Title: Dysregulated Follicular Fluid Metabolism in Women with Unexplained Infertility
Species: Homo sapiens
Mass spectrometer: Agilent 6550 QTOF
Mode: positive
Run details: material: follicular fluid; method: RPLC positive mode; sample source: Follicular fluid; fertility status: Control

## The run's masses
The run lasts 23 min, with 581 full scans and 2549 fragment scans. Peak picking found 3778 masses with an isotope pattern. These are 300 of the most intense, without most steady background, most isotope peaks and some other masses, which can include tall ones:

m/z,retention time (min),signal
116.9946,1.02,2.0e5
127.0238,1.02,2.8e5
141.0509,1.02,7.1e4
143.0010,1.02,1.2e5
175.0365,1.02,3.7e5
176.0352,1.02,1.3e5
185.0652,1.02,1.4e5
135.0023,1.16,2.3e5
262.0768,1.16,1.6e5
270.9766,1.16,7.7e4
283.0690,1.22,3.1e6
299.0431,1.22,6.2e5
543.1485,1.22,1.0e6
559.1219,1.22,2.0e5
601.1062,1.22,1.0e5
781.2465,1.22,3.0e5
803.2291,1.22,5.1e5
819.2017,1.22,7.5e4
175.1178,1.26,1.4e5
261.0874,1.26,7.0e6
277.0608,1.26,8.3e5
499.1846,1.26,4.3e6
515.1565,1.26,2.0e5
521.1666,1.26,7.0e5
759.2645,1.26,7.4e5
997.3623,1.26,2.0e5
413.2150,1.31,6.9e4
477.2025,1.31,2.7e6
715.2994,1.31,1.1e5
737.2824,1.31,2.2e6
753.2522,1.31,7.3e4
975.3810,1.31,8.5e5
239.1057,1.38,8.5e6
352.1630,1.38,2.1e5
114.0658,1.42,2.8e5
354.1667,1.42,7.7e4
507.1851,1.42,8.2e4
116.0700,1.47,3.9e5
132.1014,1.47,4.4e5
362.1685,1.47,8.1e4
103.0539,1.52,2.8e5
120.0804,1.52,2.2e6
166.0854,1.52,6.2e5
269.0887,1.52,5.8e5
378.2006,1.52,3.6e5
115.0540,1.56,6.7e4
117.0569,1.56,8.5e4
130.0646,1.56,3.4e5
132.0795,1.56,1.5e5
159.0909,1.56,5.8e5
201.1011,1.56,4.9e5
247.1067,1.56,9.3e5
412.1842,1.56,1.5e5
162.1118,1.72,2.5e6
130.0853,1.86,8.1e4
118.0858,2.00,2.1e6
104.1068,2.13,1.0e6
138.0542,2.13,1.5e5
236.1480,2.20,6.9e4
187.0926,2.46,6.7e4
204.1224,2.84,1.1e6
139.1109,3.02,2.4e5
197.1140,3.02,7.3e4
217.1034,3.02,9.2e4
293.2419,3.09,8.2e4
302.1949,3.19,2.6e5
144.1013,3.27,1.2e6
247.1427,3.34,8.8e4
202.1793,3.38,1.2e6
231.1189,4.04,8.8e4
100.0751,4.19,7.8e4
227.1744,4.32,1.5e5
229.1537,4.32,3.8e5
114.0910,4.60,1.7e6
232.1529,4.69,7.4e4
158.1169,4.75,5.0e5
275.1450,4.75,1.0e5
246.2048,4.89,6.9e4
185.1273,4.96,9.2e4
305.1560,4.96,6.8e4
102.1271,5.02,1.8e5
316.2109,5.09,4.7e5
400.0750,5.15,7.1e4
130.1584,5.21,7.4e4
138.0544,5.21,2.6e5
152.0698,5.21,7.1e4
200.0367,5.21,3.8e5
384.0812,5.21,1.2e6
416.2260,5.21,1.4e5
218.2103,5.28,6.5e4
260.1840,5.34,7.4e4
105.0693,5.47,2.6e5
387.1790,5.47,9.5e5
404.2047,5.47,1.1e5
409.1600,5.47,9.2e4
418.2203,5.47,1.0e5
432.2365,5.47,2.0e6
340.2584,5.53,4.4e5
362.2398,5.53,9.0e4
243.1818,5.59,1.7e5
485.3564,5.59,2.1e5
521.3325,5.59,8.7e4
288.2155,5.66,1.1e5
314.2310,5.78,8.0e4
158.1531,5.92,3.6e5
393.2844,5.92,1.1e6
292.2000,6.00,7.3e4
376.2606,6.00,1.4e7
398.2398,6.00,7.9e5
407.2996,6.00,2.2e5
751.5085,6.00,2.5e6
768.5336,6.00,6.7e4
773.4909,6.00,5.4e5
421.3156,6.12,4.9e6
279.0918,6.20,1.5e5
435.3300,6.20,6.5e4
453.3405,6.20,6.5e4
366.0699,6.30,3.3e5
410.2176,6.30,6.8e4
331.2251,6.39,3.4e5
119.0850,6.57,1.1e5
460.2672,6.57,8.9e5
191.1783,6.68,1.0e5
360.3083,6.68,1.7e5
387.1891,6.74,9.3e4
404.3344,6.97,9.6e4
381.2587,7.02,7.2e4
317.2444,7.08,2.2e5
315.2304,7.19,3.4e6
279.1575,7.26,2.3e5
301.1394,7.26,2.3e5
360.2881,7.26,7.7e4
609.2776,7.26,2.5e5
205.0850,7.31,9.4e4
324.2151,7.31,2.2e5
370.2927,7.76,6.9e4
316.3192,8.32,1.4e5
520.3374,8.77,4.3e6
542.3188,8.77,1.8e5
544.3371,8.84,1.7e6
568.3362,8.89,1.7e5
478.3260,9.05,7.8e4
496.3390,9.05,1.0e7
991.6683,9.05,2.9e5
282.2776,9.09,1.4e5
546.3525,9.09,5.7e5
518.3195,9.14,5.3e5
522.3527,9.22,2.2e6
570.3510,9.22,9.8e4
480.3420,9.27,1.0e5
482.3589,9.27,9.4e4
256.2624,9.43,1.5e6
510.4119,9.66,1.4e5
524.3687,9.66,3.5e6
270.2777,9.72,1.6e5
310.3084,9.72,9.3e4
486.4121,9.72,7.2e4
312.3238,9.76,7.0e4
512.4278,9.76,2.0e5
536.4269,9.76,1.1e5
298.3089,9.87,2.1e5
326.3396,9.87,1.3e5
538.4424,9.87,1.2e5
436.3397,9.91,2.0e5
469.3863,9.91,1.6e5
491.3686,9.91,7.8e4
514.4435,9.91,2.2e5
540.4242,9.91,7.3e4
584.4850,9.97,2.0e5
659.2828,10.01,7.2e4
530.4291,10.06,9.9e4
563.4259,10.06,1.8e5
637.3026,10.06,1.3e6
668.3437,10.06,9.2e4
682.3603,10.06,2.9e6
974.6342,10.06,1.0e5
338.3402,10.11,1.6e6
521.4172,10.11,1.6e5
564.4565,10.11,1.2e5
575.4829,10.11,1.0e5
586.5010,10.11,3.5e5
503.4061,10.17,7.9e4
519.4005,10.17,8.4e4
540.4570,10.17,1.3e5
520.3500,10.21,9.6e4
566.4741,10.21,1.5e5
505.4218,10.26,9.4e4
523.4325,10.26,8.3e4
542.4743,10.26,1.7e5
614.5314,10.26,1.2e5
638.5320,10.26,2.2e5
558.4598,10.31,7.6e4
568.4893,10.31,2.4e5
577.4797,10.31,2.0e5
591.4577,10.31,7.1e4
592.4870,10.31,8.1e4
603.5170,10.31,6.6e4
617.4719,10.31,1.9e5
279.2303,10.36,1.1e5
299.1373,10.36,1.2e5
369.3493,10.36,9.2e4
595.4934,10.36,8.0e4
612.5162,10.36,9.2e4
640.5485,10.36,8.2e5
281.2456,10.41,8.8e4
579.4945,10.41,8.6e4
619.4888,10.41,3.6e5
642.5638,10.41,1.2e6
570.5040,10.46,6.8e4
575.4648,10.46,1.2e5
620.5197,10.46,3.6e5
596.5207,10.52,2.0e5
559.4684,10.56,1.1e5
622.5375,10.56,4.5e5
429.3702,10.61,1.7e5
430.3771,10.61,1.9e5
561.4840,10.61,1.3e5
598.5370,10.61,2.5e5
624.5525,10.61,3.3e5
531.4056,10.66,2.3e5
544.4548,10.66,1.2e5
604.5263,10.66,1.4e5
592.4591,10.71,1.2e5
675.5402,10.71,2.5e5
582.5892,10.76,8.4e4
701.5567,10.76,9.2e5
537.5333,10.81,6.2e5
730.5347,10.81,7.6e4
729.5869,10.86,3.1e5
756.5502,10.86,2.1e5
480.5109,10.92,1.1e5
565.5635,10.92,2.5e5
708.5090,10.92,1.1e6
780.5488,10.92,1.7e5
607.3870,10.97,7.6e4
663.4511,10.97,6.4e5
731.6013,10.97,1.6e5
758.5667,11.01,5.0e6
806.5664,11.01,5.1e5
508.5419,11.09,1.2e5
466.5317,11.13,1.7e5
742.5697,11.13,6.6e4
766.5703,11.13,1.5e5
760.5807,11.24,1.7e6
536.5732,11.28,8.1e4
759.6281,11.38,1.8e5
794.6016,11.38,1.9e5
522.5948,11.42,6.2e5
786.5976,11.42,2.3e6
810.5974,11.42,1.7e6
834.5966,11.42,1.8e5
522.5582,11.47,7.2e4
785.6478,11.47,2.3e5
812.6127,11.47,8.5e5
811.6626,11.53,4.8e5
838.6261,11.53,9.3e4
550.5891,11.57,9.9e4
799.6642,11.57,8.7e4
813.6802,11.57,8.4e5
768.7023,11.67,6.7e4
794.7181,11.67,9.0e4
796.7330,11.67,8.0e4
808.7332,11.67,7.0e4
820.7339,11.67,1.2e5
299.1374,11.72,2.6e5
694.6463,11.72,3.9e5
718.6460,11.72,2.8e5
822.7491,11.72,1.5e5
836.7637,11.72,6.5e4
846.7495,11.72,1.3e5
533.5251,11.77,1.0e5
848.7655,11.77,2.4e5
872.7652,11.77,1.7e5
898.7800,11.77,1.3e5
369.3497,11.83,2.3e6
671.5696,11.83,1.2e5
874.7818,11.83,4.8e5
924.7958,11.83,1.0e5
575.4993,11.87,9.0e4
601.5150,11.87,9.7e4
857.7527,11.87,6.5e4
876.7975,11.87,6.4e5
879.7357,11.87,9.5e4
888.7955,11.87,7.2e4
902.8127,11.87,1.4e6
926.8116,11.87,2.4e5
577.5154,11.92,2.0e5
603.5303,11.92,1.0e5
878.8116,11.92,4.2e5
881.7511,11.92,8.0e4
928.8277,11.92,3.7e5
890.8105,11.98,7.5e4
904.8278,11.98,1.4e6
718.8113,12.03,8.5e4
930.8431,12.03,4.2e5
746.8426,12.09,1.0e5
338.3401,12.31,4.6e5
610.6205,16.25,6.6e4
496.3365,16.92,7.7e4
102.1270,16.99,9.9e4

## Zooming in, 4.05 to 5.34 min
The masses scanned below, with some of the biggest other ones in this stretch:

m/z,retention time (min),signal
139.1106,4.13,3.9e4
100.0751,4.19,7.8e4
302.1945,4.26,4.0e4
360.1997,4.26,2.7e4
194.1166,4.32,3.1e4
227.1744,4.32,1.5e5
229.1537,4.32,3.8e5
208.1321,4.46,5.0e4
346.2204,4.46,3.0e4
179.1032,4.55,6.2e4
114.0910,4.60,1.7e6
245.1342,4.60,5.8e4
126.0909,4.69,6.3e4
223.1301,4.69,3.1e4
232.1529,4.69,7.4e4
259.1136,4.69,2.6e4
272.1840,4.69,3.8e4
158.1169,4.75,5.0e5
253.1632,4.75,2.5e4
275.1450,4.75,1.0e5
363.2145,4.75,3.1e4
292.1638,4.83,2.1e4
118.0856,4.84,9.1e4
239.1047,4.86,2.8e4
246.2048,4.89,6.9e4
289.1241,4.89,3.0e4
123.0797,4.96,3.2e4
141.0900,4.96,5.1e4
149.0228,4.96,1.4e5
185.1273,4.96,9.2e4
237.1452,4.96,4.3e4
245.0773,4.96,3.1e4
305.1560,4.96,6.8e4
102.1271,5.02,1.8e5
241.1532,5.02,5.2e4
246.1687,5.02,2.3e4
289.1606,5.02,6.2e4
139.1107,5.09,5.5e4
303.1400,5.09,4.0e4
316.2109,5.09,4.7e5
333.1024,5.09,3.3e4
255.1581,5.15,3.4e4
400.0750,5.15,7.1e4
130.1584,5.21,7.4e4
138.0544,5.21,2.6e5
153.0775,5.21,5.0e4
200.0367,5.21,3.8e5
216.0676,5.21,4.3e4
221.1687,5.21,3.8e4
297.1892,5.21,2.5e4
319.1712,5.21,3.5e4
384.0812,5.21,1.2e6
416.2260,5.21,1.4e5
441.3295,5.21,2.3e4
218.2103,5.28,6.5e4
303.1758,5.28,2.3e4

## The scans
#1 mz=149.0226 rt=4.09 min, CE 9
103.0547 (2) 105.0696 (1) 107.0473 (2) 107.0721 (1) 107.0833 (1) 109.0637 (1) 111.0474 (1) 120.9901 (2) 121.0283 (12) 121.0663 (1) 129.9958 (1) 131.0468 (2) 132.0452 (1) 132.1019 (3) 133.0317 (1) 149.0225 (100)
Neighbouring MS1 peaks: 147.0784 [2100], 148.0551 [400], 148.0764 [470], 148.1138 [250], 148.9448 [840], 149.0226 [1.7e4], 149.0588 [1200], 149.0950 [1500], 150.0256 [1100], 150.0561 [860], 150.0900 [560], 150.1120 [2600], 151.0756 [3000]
The ion is C8H5O3+. (p = 0.95).
Assigned peaks:
- 121.0283 C7H5O2+ loss of CO
- 149.0225 precursor

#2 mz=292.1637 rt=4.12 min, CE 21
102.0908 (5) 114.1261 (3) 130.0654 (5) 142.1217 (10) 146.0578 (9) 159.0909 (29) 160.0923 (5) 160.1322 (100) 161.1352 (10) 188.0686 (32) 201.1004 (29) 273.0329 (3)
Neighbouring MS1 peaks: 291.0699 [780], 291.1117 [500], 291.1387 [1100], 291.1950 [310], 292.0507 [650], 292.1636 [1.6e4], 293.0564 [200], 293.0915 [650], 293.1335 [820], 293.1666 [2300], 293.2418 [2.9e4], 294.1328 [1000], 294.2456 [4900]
Tentative composition C15H22N3O3+. (p = 0.81).
Assigned peaks:
- 102.0908 C5H12NO+
- 142.1217 C8H16NO+
- 159.0909 C10H11N2+
- 160.1322 C8H18NO2+
- 188.0686 C11H10NO2+
- 201.1004 C12H13N2O+ loss of C3H9NO2
Chance of each structure for C15H18N2O3 [M+NH4]+:
- 3-(1H-indol-3-yl)-2-(2-methylpropanamido)propanoic acid, CC(C)C(=O)NC(Cc1c[nH]c2ccccc12)C(=O)O (7%)
- ethyl (2S)-2-acetamido-3-(1H-indol-3-yl)propanoate, CCOC(=O)C(Cc1c[nH]c2ccccc12)NC(C)=O (4%)
- C4:0 N-Acyl Tryptophan, CCCC(=O)NC(Cc1c[nH]c2ccccc12)C(=O)O (in silico) (3%)
- something else (86%)

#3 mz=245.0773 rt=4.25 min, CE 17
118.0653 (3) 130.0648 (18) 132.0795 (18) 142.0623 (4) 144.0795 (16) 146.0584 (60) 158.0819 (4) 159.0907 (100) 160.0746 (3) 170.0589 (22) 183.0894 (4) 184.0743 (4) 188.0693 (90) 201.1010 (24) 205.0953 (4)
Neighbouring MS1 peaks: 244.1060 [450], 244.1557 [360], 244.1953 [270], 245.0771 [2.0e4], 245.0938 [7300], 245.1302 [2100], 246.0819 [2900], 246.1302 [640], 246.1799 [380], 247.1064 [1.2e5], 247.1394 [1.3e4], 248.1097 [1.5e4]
Formula: undetermined. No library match.

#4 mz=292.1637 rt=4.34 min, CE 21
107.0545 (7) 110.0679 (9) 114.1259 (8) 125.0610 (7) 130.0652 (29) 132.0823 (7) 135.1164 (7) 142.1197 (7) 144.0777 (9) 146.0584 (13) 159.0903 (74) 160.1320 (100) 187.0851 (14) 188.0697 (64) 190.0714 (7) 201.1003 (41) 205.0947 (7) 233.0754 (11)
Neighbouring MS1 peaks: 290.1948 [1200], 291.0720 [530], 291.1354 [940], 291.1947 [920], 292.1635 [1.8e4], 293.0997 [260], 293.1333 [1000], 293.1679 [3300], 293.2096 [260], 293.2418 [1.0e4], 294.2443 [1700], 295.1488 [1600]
Tentative composition C15H22N3O3+. (p = 0.81).
Assigned peaks:
- 114.1259 C7H16N+
- 135.1164 C10H15+
- 146.0584 C9H8NO+
- 159.0903 C10H11N2+
- 160.1320 C8H18NO2+
- 187.0851 C11H11N2O+
- 188.0697 C11H10NO2+
- 201.1003 C12H13N2O+ loss of C3H9NO2
- 205.0947 C11H13N2O2+ loss of C4H9NO
Chance of each structure for C15H18N2O3 [M+NH4]+:
- 3-(1H-indol-3-yl)-2-(2-methylpropanamido)propanoic acid, CC(C)C(=O)NC(Cc1c[nH]c2ccccc12)C(=O)O (7%)
- ethyl (2S)-2-acetamido-3-(1H-indol-3-yl)propanoate, CCOC(=O)C(Cc1c[nH]c2ccccc12)NC(C)=O (4%)
- C4:0 N-Acyl Tryptophan, CCCC(=O)NC(Cc1c[nH]c2ccccc12)C(=O)O (in silico) (3%)
- something else (86%)

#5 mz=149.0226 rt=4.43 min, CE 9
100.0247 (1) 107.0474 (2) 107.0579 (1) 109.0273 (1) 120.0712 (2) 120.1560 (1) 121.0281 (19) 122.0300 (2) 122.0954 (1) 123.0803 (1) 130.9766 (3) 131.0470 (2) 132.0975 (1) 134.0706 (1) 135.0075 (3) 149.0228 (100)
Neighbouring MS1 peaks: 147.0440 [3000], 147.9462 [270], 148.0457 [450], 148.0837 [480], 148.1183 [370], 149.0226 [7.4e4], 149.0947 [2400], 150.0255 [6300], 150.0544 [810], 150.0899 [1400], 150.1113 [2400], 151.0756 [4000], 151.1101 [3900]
The ion is C8H5O3+. (p = 0.96).
Assigned peaks:
- 121.0281 C7H5O2+ loss of CO
- 149.0228 precursor

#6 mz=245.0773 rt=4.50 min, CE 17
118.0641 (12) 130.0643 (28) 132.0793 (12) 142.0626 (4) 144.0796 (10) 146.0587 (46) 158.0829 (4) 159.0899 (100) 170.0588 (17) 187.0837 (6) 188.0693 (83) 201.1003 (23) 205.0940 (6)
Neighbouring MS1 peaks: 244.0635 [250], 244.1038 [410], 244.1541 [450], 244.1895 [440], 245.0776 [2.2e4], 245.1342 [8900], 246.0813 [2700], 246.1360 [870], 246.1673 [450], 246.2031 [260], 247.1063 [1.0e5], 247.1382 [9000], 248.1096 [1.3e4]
Formula: undetermined. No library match.

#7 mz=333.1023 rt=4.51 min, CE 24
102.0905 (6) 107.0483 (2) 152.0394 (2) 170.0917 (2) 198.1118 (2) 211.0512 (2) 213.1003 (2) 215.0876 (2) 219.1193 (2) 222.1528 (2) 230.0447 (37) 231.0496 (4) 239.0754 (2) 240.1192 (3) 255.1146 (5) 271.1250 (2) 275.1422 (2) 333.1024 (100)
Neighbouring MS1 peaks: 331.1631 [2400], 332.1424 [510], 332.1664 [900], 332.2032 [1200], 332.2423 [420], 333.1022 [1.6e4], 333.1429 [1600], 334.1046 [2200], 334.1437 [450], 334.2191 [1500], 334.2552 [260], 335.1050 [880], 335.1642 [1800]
Fragments with one fitting formula: 107.0483 C7H7O+, 102.0905 C5H12NO+. Formula: undetermined. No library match.

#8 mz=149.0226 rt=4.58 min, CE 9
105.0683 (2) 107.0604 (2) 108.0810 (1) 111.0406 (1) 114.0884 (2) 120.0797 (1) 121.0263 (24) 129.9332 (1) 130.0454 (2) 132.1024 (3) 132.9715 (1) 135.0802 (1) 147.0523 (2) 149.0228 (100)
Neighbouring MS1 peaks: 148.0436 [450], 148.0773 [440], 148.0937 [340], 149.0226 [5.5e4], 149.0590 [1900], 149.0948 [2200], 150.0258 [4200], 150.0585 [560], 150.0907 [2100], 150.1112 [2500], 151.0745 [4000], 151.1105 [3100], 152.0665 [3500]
The ion is C8H5O3+. A better scan would help confirm this.

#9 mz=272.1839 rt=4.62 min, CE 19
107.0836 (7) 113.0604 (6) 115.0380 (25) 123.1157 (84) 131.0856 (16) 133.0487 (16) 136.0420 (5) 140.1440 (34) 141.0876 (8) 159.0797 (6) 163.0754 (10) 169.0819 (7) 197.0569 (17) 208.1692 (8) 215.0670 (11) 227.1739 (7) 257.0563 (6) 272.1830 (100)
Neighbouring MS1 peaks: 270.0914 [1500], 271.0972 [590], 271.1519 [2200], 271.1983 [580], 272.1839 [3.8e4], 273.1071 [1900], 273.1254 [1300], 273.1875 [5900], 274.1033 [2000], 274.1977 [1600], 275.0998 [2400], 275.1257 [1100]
Tentative composition C14H26NO4+. A better scan would help confirm this. (p = 0.79).
Assigned peaks:
- 115.0380 C5H7O3+
- 123.1157 C9H15+
- 133.0487 C5H9O4+
- 159.0797 C11H11O+
- 272.1830 precursor

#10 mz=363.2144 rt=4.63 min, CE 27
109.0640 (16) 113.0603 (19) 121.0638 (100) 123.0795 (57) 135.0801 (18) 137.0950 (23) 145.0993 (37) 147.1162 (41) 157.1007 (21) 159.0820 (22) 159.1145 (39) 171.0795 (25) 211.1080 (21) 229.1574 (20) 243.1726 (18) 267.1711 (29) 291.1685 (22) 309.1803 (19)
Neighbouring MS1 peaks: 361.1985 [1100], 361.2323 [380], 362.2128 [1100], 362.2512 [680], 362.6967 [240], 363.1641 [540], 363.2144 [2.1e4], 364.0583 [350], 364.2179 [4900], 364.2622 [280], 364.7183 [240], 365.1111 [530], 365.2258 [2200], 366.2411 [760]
Likely Hydrocortisone, CC12CCC(=O)C=C1CCC1C2C(O)CC2(C)C1CCC2(O)C(=O)CO or a close isomer (C21H30O5, [M+H]+). (p = 0.87). Likely class: Steroids and steroid derivatives.
Assigned peaks:
- 109.0640 C7H9O+
- 121.0638 C8H9O+
- 123.0795 C8H11O+
- 135.0801 C9H11O+
- 137.0950 C9H13O+
- 145.0993 C11H13+
- 147.1162 C11H15+
- 157.1007 C12H13+
- 171.0795 C12H11O+
- 229.1574 C16H21O+
- 243.1726 C17H23O+
Chance of each structure for C21H30O5 [M+H]+:
- Hydrocortisone, CC12CCC(=O)C=C1CCC1C2C(O)CC2(C)C1CCC2(O)C(=O)CO (45%)
- 18-hydroxycorticosterone, CC12CCC(=O)C=C1CCC1C2C(O)CC2(CO)C(C(=O)CO)CCC12 (8%)
- CC12CCC(=O)C=C1CCC1C2C(O)CC2(C)C1CCC21OC1(O)CO (6%)
- CC1CC(=O)C=C2CCC3C(C(O)CC4(C)C3CCC4(O)C(=O)CO)C21 (5%)
- CC(=O)C1C(O)C(O)C2C3CCC4=CC(=O)CCC4(C)C3C(O)CC12C (4%)
- something else (32%)

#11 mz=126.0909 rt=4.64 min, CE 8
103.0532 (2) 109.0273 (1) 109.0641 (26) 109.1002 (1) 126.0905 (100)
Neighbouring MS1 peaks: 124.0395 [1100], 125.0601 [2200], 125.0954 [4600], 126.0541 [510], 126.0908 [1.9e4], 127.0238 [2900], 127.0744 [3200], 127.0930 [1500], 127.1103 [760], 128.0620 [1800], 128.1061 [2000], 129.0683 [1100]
The ion is C7H12NO+. (p = 0.93).
Assigned peaks:
- 109.0641 C7H9O+ loss of NH3
- 126.0905 precursor

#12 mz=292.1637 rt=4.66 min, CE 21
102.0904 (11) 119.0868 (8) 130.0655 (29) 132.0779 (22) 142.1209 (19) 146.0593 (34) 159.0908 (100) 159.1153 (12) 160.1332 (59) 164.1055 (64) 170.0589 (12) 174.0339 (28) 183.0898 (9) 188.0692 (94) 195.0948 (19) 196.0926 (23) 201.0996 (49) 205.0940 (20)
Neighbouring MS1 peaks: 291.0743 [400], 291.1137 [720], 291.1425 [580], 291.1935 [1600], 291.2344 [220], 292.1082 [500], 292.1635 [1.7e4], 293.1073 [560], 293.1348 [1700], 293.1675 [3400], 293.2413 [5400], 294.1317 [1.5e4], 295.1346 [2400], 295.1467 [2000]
Ion C15H22N3O3+, likely [M+NH4]+ of C15H18N2O3; structure open. (p = 0.84).
Assigned peaks:
- 102.0904 C5H12NO+
- 142.1209 C8H16NO+
- 146.0593 C9H8NO+
- 159.0908 C10H11N2+
- 159.1153 C12H15+
- 164.1055 C10H14NO+
- 183.0898 C12H11N2+
- 188.0692 C11H10NO2+
- 201.0996 C12H13N2O+ loss of C3H9NO2
Chance of each structure for C15H18N2O3 [M+NH4]+:
- 3-(1H-indol-3-yl)-2-(2-methylpropanamido)propanoic acid, CC(C)C(=O)NC(Cc1c[nH]c2ccccc12)C(=O)O (20%)
- C4:0 N-Acyl Tryptophan, CCCC(=O)NC(Cc1c[nH]c2ccccc12)C(=O)O (in silico) (13%)
- ethyl (2S)-2-acetamido-3-(1H-indol-3-yl)propanoate, CCOC(=O)C(Cc1c[nH]c2ccccc12)NC(C)=O (11%)
- something else (56%)

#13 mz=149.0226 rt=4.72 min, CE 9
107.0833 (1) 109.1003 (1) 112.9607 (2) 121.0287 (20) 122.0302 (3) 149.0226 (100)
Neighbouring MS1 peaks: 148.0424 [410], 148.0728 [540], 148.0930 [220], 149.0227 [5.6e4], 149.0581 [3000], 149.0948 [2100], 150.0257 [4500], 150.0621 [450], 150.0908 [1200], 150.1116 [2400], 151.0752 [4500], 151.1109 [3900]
The ion is C8H5O3+. A better scan would help confirm this.

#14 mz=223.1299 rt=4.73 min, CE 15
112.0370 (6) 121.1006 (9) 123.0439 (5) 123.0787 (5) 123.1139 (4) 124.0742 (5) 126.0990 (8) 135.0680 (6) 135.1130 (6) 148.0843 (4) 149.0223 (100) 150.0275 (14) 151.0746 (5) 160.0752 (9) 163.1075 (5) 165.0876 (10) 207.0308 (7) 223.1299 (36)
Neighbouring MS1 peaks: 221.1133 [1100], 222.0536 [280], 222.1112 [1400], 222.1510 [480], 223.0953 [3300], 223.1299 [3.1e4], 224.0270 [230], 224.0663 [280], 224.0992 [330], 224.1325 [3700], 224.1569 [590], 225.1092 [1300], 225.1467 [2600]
Formula: undetermined. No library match.

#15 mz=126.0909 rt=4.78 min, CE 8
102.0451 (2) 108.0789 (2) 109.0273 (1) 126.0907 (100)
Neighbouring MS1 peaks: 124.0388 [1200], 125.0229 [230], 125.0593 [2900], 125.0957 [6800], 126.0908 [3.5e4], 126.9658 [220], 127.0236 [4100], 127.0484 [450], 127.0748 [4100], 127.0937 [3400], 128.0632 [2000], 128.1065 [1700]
The ion is C7H12NO+. A better scan would help confirm this.

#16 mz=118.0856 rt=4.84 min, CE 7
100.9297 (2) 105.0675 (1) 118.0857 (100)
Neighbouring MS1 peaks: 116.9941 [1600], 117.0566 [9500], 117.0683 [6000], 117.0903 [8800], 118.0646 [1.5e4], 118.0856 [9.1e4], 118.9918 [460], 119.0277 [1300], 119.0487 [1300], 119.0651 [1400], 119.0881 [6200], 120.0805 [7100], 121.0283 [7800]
The ion is C5H12NO2+. A better scan would help confirm this.

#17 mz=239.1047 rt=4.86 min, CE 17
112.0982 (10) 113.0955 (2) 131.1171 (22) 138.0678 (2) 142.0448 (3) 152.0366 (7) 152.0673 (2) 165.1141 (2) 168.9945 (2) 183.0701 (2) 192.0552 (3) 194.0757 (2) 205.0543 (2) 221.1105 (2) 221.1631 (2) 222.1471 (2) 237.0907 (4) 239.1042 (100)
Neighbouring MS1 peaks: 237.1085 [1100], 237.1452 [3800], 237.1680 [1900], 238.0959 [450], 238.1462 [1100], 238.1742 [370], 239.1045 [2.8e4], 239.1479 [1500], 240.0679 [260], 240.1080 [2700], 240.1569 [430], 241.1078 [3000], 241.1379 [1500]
Tentatively 4-(2-Hydroxyethyl)-1-piperazineethanesulfonic acid, O=S(=O)(O)CCN1CCN(CCO)CC1 (C8H18N2O4S, [M+H]+). (p = 0.58).
Assigned peaks:
- 113.0955 C7H13O+
- 131.1171 C6H15N2O+
- 152.0366 C4H10NO3S+ loss of C4H9NO
- 239.1042 precursor
Chance of each structure for C8H18N2O4S [M+H]+:
- 4-(2-Hydroxyethyl)-1-piperazineethanesulfonic acid, O=S(=O)(O)CCN1CCN(CCO)CC1 (58%)
- something else (42%)

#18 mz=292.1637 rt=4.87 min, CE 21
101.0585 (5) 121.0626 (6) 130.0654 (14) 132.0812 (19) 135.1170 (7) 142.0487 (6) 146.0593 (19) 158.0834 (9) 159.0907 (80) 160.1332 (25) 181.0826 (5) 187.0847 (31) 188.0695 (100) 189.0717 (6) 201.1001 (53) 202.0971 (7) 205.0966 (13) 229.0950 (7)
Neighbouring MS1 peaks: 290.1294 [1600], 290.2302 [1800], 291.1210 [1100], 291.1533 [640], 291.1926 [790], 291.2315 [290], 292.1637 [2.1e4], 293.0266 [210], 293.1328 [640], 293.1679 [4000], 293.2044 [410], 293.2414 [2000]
Ion C15H22N3O3+, likely [M+NH4]+ of C15H18N2O3; structure open. (p = 0.85). Likely class: Carboxylic acids and derivatives.
Assigned peaks:
- 101.0585 C5H9O2+
- 142.0487 C6H8NO3+
- 146.0593 C9H8NO+
- 159.0907 C10H11N2+
- 187.0847 C11H11N2O+
- 188.0695 C11H10NO2+
- 201.1001 C12H13N2O+ loss of C3H9NO2
- 229.0950 C13H13N2O2+
Chance of each structure for C15H18N2O3 [M+NH4]+:
- ethyl (2S)-2-acetamido-3-(1H-indol-3-yl)propanoate, CCOC(=O)C(Cc1c[nH]c2ccccc12)NC(C)=O (13%)
- 3-(1H-indol-3-yl)-2-(2-methylpropanamido)propanoic acid, CC(C)C(=O)NC(Cc1c[nH]c2ccccc12)C(=O)O (11%)
- C4:0 N-Acyl Tryptophan, CCCC(=O)NC(Cc1c[nH]c2ccccc12)C(=O)O (in silico) (7%)
- something else (69%)

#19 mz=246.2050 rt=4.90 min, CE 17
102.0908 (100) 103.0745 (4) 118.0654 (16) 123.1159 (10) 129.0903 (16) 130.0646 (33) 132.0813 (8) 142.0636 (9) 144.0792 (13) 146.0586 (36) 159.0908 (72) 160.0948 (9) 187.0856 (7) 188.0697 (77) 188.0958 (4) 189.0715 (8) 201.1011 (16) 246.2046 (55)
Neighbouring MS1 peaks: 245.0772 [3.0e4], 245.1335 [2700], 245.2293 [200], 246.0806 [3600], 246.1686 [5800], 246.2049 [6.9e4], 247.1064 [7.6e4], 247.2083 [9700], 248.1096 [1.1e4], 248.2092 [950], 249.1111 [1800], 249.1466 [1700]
The ion is C13H28NO3+. A better scan would help confirm this.

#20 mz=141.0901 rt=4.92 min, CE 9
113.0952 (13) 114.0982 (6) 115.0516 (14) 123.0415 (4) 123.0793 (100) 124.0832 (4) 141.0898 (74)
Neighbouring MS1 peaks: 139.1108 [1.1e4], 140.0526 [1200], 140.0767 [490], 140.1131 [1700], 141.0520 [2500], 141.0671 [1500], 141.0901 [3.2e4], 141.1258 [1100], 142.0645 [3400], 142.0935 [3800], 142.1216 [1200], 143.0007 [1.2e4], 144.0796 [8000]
Ion C8H13O2+, likely [M+H]+ of C8H12O2; structure open. (p = 0.88).
Assigned peaks:
- 113.0952 C7H13O+ loss of CO
- 123.0793 C8H11O+ loss of H2O
- 141.0898 precursor

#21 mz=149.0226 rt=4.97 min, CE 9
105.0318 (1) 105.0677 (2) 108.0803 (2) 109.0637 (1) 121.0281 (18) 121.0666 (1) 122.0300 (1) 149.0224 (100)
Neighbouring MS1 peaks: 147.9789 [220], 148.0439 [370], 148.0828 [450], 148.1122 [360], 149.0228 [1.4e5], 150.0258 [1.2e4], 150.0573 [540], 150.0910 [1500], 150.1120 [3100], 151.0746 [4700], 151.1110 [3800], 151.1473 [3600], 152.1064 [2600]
The ion is C8H5O3+. A better scan would help confirm this. (p = 0.97).
Assigned peaks:
- 105.0318 C7H5O+ loss of CO2
- 121.0281 C7H5O2+ loss of CO
- 149.0224 precursor

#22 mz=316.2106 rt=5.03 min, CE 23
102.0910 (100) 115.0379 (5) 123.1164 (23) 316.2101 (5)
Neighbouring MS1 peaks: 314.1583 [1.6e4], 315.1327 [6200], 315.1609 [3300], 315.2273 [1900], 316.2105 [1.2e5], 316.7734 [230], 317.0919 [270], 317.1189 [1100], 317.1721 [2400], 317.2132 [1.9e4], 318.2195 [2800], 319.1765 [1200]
Ion C16H30NO5+, likely [M+H]+ of C16H29NO5; structure open. (p = 0.91).
Assigned peaks:
- 102.0910 C5H12NO+
- 115.0379 C5H7O3+
- 123.1164 C9H15+
- 316.2101 precursor
Chance of each structure for C16H29NO5 [M+H]+:
- COC(=O)CCC(=O)OCCN1C(C)(C)CC(O)CC1(C)C (8%)
- CC1(C)CC(OC(=O)CCCC(=O)O)CC(C)(C)N1CCO (in silico) (3%)
- COC(=O)CCC(=O)OC1CC(C)(C)N(CCO)C(C)(C)C1 (in silico) (3%)
- something else (86%)

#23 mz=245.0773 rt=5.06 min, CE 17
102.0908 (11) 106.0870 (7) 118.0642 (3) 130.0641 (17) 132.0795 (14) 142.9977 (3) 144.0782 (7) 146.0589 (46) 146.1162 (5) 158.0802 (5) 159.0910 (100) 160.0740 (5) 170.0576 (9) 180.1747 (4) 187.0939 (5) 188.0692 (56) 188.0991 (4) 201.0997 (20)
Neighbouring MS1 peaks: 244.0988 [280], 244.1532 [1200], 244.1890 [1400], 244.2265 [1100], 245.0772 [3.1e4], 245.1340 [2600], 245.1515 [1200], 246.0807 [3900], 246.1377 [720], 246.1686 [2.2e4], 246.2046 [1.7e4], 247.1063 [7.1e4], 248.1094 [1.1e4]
Fragments with one fitting formula: 158.0802 C7H12NO3+, 102.0908 C5H12NO+. Formula: undetermined. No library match.

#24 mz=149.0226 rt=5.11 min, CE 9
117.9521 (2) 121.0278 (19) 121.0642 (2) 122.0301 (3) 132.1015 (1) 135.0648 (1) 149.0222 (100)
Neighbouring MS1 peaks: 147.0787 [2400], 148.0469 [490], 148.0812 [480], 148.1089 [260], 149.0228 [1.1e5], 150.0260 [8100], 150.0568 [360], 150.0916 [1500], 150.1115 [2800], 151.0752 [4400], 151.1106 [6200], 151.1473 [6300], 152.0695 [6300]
The ion is C8H5O3+. A better scan would help confirm this. (p = 0.98).
Assigned peaks:
- 121.0278 C7H5O2+ loss of CO
- 149.0222 precursor

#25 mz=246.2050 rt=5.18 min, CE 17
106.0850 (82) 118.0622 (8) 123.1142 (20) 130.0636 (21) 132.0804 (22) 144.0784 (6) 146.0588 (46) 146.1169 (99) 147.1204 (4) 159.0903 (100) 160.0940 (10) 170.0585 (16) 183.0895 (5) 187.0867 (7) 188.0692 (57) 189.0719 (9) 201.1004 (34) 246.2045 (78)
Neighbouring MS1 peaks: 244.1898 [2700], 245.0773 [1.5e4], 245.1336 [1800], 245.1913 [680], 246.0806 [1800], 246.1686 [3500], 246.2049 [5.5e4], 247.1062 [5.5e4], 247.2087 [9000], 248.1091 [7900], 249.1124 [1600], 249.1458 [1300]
The ion is C13H28NO3+. A better scan would help confirm this.

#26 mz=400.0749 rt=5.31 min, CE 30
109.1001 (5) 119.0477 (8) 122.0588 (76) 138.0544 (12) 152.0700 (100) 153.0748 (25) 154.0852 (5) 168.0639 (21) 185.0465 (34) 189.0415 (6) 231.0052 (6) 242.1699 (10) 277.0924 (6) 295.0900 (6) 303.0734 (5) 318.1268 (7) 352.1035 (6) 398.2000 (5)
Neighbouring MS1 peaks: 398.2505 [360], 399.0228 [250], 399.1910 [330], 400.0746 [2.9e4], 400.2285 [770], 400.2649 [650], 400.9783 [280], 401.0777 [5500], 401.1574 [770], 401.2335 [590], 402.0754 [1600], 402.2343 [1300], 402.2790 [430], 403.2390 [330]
Tentatively COc1ccnc(CS(=O)(=O)c2nc3ccc(OC(F)F)cc3[nH]2)c1OC (C16H15F2N3O5S, [M+H]+). (p = 0.56).
Assigned peaks:
- 109.1001 C8H13+
- 119.0477 C8H7O+
- 122.0588 C7H8NO+
Chance of each structure for C16H15F2N3O5S [M+H]+:
- COc1ccnc(CS(=O)(=O)c2nc3ccc(OC(F)F)cc3[nH]2)c1OC (56%)
- something else (44%)

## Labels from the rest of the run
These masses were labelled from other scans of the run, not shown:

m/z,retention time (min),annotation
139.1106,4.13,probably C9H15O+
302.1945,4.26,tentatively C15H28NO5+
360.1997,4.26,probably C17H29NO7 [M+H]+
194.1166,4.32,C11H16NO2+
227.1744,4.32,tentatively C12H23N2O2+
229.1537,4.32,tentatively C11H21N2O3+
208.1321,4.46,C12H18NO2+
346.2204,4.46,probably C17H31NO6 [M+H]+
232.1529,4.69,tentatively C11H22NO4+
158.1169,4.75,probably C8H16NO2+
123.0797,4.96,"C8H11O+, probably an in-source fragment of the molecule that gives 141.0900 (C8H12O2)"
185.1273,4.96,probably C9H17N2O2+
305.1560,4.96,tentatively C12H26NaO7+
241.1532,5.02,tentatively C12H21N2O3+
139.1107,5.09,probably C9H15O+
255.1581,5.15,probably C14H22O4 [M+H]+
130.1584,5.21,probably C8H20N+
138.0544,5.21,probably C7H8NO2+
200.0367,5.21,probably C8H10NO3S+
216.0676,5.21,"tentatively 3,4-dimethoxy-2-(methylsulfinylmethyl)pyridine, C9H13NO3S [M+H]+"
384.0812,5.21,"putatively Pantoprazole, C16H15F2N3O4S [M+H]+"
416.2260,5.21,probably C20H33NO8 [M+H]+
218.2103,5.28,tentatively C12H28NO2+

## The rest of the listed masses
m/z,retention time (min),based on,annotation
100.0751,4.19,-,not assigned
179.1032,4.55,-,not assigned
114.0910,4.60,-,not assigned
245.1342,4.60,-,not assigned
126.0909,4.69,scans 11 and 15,C7H12NO+
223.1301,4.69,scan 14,not assigned
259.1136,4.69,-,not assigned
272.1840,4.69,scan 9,tentatively C14H26NO4+
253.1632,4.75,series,"likely a PEG-type polymer or detergent, in a series 44.026 Da apart in neutral mass"
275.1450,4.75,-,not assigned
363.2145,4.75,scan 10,"likely Hydrocortisone or an isomer, C21H30O5 [M+H]+"
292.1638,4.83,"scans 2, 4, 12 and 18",probably C15H18N2O3 [M+NH4]+
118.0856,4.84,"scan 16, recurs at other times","probably C5H12NO2+ (perhaps background, or a peak's tail)"
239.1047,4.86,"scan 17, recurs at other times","tentatively 4-(2-Hydroxyethyl)-1-piperazineethanesulfonic acid, C8H18N2O4S [M+H]+, usually a lab contaminant (perhaps background, or a peak's tail)"
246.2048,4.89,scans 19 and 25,probably C13H28NO3+
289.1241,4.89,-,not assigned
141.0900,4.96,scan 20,probably C8H12O2 [M+H]+
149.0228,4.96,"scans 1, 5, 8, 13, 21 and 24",C8H5O3+
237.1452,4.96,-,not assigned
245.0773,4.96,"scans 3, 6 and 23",not assigned
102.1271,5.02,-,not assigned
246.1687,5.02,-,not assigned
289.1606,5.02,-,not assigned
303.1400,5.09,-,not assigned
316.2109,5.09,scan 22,probably C16H29NO5 [M+H]+
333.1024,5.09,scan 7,not assigned
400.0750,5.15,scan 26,"tentatively COc1ccnc(CS(=O)(=O)c2nc3ccc(OC(F)F)cc3[nH]2)c1OC, C16H15F2N3O5S [M+H]+"
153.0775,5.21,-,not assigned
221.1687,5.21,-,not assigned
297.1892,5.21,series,"likely a PEG-type polymer or detergent, in a series 44.026 Da apart in neutral mass"
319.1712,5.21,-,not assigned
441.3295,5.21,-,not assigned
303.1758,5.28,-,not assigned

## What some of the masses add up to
- At 4.96 min, 2 masses probably come from one molecule, C8H12O2: 141.0900 [M+H]+ and 123.0797 fragment.